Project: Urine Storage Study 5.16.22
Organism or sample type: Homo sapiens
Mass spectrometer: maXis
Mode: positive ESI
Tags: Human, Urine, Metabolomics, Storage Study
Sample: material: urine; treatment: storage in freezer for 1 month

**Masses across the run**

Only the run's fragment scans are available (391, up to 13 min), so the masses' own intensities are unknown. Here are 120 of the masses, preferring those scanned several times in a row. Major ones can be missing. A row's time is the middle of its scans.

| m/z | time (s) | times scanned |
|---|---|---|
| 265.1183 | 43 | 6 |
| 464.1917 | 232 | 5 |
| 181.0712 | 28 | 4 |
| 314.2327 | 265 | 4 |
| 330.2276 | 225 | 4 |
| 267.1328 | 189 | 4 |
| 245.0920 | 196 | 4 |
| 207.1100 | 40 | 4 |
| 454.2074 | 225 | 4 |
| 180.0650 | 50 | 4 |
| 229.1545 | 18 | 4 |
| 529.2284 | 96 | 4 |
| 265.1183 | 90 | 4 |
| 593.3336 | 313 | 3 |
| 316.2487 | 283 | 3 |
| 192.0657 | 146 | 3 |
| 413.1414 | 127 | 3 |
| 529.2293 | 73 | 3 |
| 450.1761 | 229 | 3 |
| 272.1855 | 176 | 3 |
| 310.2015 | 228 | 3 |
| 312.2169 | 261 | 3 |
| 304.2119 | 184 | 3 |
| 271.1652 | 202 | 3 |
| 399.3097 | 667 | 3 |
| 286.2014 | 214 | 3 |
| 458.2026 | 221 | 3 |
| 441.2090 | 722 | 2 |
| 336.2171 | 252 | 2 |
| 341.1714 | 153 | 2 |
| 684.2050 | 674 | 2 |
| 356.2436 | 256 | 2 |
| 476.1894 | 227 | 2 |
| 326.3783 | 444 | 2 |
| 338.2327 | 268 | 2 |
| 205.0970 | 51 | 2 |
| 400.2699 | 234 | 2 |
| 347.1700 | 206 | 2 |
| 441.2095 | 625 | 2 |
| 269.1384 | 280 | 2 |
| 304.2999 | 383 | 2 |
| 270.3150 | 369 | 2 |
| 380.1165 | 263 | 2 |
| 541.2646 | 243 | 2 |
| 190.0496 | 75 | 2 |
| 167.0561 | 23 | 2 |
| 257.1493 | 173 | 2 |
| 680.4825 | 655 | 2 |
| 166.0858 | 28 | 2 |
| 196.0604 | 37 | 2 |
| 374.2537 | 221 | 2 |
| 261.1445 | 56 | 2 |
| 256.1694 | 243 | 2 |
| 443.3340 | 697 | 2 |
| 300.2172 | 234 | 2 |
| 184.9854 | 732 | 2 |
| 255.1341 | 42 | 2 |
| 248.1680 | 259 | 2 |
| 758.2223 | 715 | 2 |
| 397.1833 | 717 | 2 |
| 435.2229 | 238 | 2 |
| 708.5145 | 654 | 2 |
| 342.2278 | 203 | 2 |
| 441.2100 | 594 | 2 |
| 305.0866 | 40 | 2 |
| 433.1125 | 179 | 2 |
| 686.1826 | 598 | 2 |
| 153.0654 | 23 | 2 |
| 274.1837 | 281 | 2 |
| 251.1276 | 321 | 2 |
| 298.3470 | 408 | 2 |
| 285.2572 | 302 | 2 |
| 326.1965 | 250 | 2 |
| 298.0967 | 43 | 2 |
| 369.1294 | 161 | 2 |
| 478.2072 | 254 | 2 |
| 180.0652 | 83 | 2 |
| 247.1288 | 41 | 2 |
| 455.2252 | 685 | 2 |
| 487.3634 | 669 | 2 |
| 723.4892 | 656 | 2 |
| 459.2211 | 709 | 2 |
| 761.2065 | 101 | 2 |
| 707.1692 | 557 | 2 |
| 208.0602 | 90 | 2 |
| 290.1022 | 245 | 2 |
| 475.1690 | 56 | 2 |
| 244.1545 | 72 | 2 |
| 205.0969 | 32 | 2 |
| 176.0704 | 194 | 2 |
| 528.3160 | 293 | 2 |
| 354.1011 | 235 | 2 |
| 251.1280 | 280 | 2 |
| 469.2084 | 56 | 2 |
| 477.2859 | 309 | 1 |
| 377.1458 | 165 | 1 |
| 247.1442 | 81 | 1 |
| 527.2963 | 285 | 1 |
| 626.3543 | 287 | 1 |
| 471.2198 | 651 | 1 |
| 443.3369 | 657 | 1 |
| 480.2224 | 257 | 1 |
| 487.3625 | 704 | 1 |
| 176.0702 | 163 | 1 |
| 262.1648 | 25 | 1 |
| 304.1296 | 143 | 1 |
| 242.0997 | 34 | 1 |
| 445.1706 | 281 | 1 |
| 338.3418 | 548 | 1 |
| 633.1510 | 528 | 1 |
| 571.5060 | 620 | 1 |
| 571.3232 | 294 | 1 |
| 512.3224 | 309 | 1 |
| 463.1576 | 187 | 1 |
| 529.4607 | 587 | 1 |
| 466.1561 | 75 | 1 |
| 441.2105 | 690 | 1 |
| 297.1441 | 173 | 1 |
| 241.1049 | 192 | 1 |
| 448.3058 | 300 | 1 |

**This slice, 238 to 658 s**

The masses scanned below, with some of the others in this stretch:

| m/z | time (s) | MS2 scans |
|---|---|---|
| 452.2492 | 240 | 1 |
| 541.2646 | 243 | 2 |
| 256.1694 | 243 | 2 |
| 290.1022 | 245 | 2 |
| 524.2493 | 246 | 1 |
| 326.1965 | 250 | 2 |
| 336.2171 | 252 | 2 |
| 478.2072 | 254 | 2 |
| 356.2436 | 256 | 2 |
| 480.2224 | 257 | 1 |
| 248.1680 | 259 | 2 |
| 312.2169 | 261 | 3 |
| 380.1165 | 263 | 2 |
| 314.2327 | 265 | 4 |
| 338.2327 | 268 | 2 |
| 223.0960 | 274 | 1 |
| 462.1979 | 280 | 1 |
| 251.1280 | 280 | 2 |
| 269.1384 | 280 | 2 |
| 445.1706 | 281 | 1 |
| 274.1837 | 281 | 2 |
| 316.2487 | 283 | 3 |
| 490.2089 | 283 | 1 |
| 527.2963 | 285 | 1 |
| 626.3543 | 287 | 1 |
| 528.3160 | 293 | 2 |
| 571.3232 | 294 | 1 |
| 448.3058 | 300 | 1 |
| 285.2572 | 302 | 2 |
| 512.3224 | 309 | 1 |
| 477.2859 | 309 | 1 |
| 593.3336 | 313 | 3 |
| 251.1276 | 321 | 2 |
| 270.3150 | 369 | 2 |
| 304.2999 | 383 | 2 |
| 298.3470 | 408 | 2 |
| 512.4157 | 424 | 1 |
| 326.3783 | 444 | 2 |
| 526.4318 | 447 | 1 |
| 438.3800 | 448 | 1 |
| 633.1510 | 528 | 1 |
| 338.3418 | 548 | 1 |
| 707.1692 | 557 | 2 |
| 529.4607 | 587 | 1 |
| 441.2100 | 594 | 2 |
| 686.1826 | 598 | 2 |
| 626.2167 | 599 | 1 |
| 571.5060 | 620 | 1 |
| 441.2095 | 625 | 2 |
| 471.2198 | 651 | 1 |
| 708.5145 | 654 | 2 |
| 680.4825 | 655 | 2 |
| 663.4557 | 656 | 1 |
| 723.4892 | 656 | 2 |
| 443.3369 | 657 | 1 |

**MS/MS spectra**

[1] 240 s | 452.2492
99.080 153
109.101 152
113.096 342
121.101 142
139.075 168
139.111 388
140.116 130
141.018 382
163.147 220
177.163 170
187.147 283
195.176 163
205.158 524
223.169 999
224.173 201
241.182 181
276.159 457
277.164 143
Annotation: Ion C20H38NO10+, likely [M+NH4]+ of C20H34O10; structure open.
Fragment ions: 241.182 C17H23N+•; 223.169 C14H23O2+; 205.158 C14H21O+; 187.147 C14H19+; 177.163 C13H21+; 163.147 C12H19+; 141.018 C6H5O4+; 139.111 C9H15O+; 139.075 C8H11O2+; 121.101 C9H13+; 113.096 C7H13O+; 109.101 C8H13+; 99.080 C6H11O+

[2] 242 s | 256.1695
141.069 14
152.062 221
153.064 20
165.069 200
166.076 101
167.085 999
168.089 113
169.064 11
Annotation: The ion is C17H22NO+. Class: Benzene and substituted derivatives.
Fragment ions: 167.085 C13H11+; 166.076 C13H10+•; 152.062 C12H8+•

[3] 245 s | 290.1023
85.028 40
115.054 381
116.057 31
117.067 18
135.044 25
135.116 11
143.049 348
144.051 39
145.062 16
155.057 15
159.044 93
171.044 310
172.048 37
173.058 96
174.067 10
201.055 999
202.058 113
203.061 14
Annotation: The ion is C15H16NO5+. Class: Carboxylic acids and derivatives.
Fragment ions: 201.055 C12H9O3+; 173.058 C11H9O2+; 171.044 C11H7O2+; 159.044 C10H7O2+; 143.049 C10H7O+; 115.054 C9H7+; 85.028 C4H5O2+

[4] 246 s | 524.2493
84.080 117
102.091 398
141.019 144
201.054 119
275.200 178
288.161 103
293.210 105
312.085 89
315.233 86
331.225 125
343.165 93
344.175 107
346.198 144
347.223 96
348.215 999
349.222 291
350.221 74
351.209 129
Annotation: Ion formula probably C26H38NO10+. The call may need more than this one scan.
Fragment ions: 349.222 C17H33O7+; 348.215 C20H30NO4+; 344.175 C24H24O2+•; 331.225 C21H31O3+; 293.210 C18H29O3+; 275.200 C18H27O2+; 201.054 C12H9O3+

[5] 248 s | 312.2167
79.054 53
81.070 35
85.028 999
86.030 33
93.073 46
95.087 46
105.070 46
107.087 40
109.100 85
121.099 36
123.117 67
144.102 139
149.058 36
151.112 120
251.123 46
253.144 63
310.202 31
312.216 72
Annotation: CAR 10:2, C17H29NO4, [M+H]+; acylcarnitine by its class-specific fragments.
Fragment ions: 312.216 C17H30NO4+ (precursor); 253.144 C14H21O4+; 151.112 C10H15O+; 144.102 C7H14NO2+; 123.117 C9H15+; 105.070 C8H9+; 85.028 C4H5O2+; 79.054 C6H7+

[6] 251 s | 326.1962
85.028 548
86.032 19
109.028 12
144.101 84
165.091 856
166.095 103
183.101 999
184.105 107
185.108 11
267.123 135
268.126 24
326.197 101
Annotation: [M+H]+ of CAR 10:3;O, C17H27NO5 (rule-based lipid annotation). The places of the oxygens and of any double bond are not determined.
Fragment ions: 326.197 C17H28NO5+ (precursor); 267.123 C14H19O5+; 183.101 C10H15O3+; 165.091 C10H13O2+; 144.101 C7H14NO2+; 85.028 C4H5O2+

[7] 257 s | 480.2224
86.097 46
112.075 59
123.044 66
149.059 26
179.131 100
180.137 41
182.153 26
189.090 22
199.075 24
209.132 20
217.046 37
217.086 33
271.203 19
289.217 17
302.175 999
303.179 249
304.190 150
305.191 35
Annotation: Neutral losses: C6H8O6 to 304.190. By mass alone: 123.044 C7H7O2+.

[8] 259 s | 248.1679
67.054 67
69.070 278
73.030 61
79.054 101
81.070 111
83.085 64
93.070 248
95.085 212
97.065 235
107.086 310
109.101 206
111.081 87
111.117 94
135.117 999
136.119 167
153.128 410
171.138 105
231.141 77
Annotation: The ion is C12H26NO2S+. This ion alone may not settle the call.
Fragment ions: 231.141 C12H23O2S+; 171.138 C10H19O2+; 135.117 C10H15+; 111.117 C8H15+; 111.081 C7H11O+; 109.101 C8H13+; 107.086 C8H11+; 97.065 C6H9O+; 95.085 C7H11+; 93.070 C7H9+; 83.085 C6H11+; 81.070 C6H9+; 79.054 C6H7+; 69.070 C5H9+; 67.054 C5H7+

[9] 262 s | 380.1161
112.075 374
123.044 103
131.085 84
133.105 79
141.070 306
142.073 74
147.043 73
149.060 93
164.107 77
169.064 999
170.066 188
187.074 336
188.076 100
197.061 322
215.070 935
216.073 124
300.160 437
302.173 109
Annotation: Ion C18H22NO6S+, likely [M+H]+ of C18H21NO6S; structure open.
Fragment ions: 300.160 C18H22NO3+; 215.070 C13H11O3+; 187.074 C12H11O2+; 169.064 C12H9O+; 164.107 C10H14NO+; 149.060 C9H9O2+; 147.043 C9H7O2+; 141.070 C11H9+; 131.085 C10H11+; 123.044 C7H7O2+; 112.075 C6H10NO+

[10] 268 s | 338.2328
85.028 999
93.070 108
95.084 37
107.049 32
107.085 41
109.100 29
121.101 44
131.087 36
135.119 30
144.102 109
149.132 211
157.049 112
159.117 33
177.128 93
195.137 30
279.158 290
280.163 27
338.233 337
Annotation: CAR 12:3, C19H31NO4, [M+H]+; acylcarnitine by its class-specific fragments.
Fragment ions: 338.233 C19H32NO4+ (precursor); 279.158 C16H23O4+; 177.128 C12H17O+; 157.049 C7H9O4+; 149.132 C11H17+; 144.102 C7H14NO2+; 121.101 C9H13+; 107.085 C8H11+; 93.070 C7H9+; 85.028 C4H5O2+

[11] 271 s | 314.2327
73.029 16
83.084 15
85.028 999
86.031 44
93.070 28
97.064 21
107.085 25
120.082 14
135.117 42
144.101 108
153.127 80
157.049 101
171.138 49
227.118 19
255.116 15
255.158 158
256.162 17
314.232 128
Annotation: CAR 10:1, C17H31NO4, [M+H]+; acylcarnitine by its class-specific fragments.
Fragment ions: 314.232 C17H32NO4+ (precursor); 255.158 C14H23O4+; 171.138 C10H19O2+; 157.049 C7H9O4+; 153.127 C10H17O+; 144.101 C7H14NO2+; 135.117 C10H15+; 85.028 C4H5O2+

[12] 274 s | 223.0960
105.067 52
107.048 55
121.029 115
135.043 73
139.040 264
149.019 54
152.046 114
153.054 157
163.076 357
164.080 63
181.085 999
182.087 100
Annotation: Ion formula probably C12H15O4+. The call may need more than this one scan.
Fragment ions: 181.085 C10H13O3+; 153.054 C8H9O3+; 152.046 C8H8O3+•; 135.043 C8H7O2+; 107.048 C7H7O+
Structure candidates for C12H16O5 [M+H-H2O]+, most likely first: CMPF, CCCc1oc(CCC(=O)O)c(C(=O)O)c1C: 28%; none of these: 72%

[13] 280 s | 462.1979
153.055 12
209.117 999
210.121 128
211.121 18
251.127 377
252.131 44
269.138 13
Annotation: Ion C20H32NO11+, likely [M+NH4]+ of C20H28O11; structure open.
Fragment ions: 251.127 C14H19O4+; 209.117 C12H17O3+

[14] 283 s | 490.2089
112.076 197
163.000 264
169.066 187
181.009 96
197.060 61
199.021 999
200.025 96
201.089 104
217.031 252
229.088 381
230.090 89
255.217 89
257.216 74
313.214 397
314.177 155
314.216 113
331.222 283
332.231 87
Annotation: Neutral losses: C6H8O6 to 314.177. By mass alone: 112.076 C6H10NO+.

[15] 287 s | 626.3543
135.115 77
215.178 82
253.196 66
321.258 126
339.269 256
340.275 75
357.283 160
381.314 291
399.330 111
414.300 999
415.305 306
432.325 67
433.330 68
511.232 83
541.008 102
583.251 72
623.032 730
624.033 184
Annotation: Ion C32H52NO11+, likely [M+H]+ of C32H51NO11; structure open.
Fragment ions: 433.330 C27H45O4+; 432.325 C30H42NO+; 414.300 C26H40NO3+; 381.314 C27H41O+; 339.269 C24H35O+; 321.258 C24H33+; 215.178 C16H23+
Structure candidates for C32H51NO11 [M+H]+, most likely first: Glycochenodeoxycholic acid 3-glucuronide, CC(CCC(=O)NCC(=O)O)C1CCC2C3C(O)CC4CC(OC5OC(C(=O)O)C(O)C(O)C5O)CCC4(C)C3CCC12C: 23%; CC(CCC(=O)NCC(=O)O)C1CCC2C3CCC4CC(OC5OC(C(=O)O)C(O)C(O)C5O)CCC4(C)C3CC(O)C12C (in silico): 13%; none of these: 64%

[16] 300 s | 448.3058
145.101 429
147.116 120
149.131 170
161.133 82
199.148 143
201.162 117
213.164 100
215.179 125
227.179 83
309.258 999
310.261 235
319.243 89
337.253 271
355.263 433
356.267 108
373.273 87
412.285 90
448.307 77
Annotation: The ion is C26H42NO5+.
Fragment ions: 448.307 C26H42NO5+ (precursor); 412.285 C26H38NO3+; 373.273 C24H37O3+; 355.263 C24H35O2+; 337.253 C24H33O+; 319.243 C24H31+; 309.258 C23H33+; 227.179 C17H23+; 215.179 C16H23+; 213.164 C16H21+; 201.162 C15H21+; 199.148 C15H19+; 161.133 C12H17+; 149.131 C11H17+; 147.116 C11H15+; 145.101 C11H13+

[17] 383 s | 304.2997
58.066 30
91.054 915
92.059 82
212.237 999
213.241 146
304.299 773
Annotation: Benzododecinium, CCCCCCCCCCCC[N+](C)(C)Cc1ccccc1 or a close isomer (C21H38N, [M]+).
Fragment ions: 304.299 C21H38N+ (precursor); 212.237 C14H30N+; 91.054 C7H7+

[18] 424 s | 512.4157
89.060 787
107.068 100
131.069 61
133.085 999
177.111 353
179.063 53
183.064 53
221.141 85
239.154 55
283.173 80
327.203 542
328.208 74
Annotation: Ion C26H58NO8+, likely [M+NH4]+ of C26H54O8; structure open.
Fragment ions: 283.173 C12H27O7+; 183.064 C9H11O4+; 177.111 C8H17O4+; 133.085 C6H13O3+; 131.069 C6H11O3+; 89.060 C4H9O2+

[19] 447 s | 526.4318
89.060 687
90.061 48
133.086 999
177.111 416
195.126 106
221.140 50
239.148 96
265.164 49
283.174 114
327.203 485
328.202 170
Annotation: Ion C27H60NO8+, likely [M+NH4]+ of C27H56O8; structure open.
Fragment ions: 283.174 C12H27O7+; 265.164 C12H25O6+; 239.148 C10H23O6+
Structure candidates for C27H56O8 [M+NH4]+, most likely first: CCCCCCCCCCCCCOCCOCCOCCOCCOCCOCCOCCO: 19%; CCCCCCCCCCCC(C)OCCOCCOCCOCCOCCOCCOCCO (in silico): 10%; none of these: 71%

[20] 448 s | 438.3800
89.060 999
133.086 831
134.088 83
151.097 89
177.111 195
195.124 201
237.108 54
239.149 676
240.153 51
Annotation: Ion C23H52NO6+, likely [M+NH4]+ of C23H48O6; structure open.
Fragment ions: 239.149 C10H23O6+; 151.097 C6H15O4+
Structure candidates for C23H48O6 [M+NH4]+, most likely first: 2-[2-[2-[2-(2-tridecoxyethoxy)ethoxy]ethoxy]ethoxy]ethanol, CCCCCCCCCCCCCOCCOCCOCCOCCOCCO: 13%; CCCCCCCCCCCC(C)OCCOCCOCCOCCOCCO (in silico): 8%; CCCCCCCC(CCCCC)OCCOCCOCCOCCOCCO: 3%; none of these: 76%

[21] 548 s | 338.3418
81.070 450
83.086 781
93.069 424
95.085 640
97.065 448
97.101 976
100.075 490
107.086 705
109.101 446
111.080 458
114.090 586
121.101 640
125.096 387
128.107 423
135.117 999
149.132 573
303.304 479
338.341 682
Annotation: The ion is C22H44NO+.
Fragment ions: 338.341 C22H44NO+ (precursor); 303.304 C22H39+; 149.132 C11H17+; 135.117 C10H15+; 128.107 C7H14NO+; 125.096 C8H13O+; 121.101 C9H13+; 114.090 C6H12NO+; 111.080 C7H11O+; 109.101 C8H13+; 107.086 C8H11+; 100.075 C5H10NO+; 97.101 C7H13+; 97.065 C6H9O+; 95.085 C7H11+; 93.069 C7H9+; 83.086 C6H11+; 81.070 C6H9+

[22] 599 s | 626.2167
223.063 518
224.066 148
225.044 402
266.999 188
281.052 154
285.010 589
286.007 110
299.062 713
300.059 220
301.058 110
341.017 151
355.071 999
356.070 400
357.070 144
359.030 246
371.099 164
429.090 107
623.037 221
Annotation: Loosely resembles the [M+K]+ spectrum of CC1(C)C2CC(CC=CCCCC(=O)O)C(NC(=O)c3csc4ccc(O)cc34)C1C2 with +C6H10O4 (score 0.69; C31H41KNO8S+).

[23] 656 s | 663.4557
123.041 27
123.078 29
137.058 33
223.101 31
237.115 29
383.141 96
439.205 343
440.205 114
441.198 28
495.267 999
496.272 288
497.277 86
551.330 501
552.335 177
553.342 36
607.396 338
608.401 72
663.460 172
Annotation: Putatively Tris(2,4-di-tert-butylphenyl)phosphate (C42H63O4P, [M+H]+): CC(C)(C)c1ccc(OP(=O)(Oc2ccc(C(C)(C)C)cc2C(C)(C)C)Oc2ccc(C(C)(C)C)cc2C(C)(C)C)c(C(C)(C)C)c1.
Fragment ions: 551.330 C34H48O4P+; 383.141 C22H24O4P+

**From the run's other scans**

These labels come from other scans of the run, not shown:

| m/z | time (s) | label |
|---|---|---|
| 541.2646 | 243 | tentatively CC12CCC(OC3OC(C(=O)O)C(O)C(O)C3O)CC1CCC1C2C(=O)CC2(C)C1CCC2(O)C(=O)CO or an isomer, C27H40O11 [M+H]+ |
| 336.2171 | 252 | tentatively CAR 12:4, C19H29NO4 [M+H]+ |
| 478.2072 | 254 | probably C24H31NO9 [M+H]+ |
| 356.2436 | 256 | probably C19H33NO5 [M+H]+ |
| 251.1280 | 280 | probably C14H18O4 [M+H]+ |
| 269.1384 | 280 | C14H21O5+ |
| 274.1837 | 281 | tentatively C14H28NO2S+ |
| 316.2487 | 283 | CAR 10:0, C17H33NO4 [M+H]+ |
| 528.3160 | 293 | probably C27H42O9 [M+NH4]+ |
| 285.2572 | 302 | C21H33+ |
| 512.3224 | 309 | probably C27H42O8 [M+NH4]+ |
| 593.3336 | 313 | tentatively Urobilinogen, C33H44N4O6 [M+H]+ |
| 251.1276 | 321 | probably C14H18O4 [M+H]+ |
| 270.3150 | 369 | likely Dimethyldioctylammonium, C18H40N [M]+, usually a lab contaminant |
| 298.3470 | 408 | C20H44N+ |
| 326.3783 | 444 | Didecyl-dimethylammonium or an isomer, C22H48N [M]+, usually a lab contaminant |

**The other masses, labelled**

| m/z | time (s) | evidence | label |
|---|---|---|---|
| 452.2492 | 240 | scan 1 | probably C20H34O10 [M+NH4]+ |
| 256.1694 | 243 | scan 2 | C17H22NO+ |
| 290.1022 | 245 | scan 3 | C15H16NO5+ |
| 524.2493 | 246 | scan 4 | tentatively C26H38NO10+ |
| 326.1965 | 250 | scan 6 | CAR 10:3;O, C17H27NO5 [M+H]+ |
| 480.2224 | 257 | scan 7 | unknown |
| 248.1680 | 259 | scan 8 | probably C12H26NO2S+ |
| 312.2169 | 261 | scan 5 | CAR 10:2, C17H29NO4 [M+H]+ |
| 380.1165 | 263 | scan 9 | probably C18H21NO6S [M+H]+ |
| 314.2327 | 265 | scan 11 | CAR 10:1, C17H31NO4 [M+H]+ |
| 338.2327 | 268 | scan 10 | CAR 12:3, C19H31NO4 [M+H]+ |
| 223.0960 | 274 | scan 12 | tentatively C12H15O4+ |
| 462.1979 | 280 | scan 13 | probably C20H28O11 [M+NH4]+ |
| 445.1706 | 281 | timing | probably [M+H]+ of the molecule that gives 462.1979 (C20H28O11) |
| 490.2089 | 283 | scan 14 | unknown |
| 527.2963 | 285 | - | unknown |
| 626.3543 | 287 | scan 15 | probably C32H51NO11 [M+H]+ |
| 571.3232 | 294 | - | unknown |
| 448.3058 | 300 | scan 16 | C26H42NO5+ |
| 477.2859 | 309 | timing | probably [M+H-H2O]+ of the molecule that gives 512.3224 (C27H42O8) |
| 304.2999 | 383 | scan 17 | Benzododecinium or an isomer, C21H38N [M]+, usually a lab contaminant |
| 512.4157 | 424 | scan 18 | probably C26H54O8 [M+NH4]+ |
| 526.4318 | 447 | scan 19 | probably C27H56O8 [M+NH4]+ |
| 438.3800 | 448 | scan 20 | probably C23H48O6 [M+NH4]+ |
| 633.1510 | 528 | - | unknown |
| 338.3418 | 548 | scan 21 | C22H44NO+ |
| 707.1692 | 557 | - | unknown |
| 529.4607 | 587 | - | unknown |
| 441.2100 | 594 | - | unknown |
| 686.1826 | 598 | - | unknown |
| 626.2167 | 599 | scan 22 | unknown |
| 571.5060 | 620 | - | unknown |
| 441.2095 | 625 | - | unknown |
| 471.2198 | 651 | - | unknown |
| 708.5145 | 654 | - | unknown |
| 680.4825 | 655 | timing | probably [M+NH4]+ of the molecule that gives 663.4557 (putatively Tris(2,4-di-tert-butylphenyl)phosphate), usually a lab contaminant |
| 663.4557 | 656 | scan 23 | putatively Tris(2,4-di-tert-butylphenyl)phosphate, C42H63O4P [M+H]+, usually a lab contaminant |
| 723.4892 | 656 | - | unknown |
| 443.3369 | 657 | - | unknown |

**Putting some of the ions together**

- At 280 s, 2 masses probably come from one molecule, C20H28O11: 462.1979 [M+NH4]+ and 445.1706 [M+H]+.
- At 309 s, 2 masses probably come from one molecule, C27H42O8: 512.3224 [M+NH4]+ and 477.2859 [M+H-H2O]+.
- At 656 s, 2 masses probably come from one molecule, putatively Tris(2,4-di-tert-butylphenyl)phosphate (C42H63O4P), usually a lab contaminant: 663.4557 [M+H]+ and 680.4825 [M+NH4]+.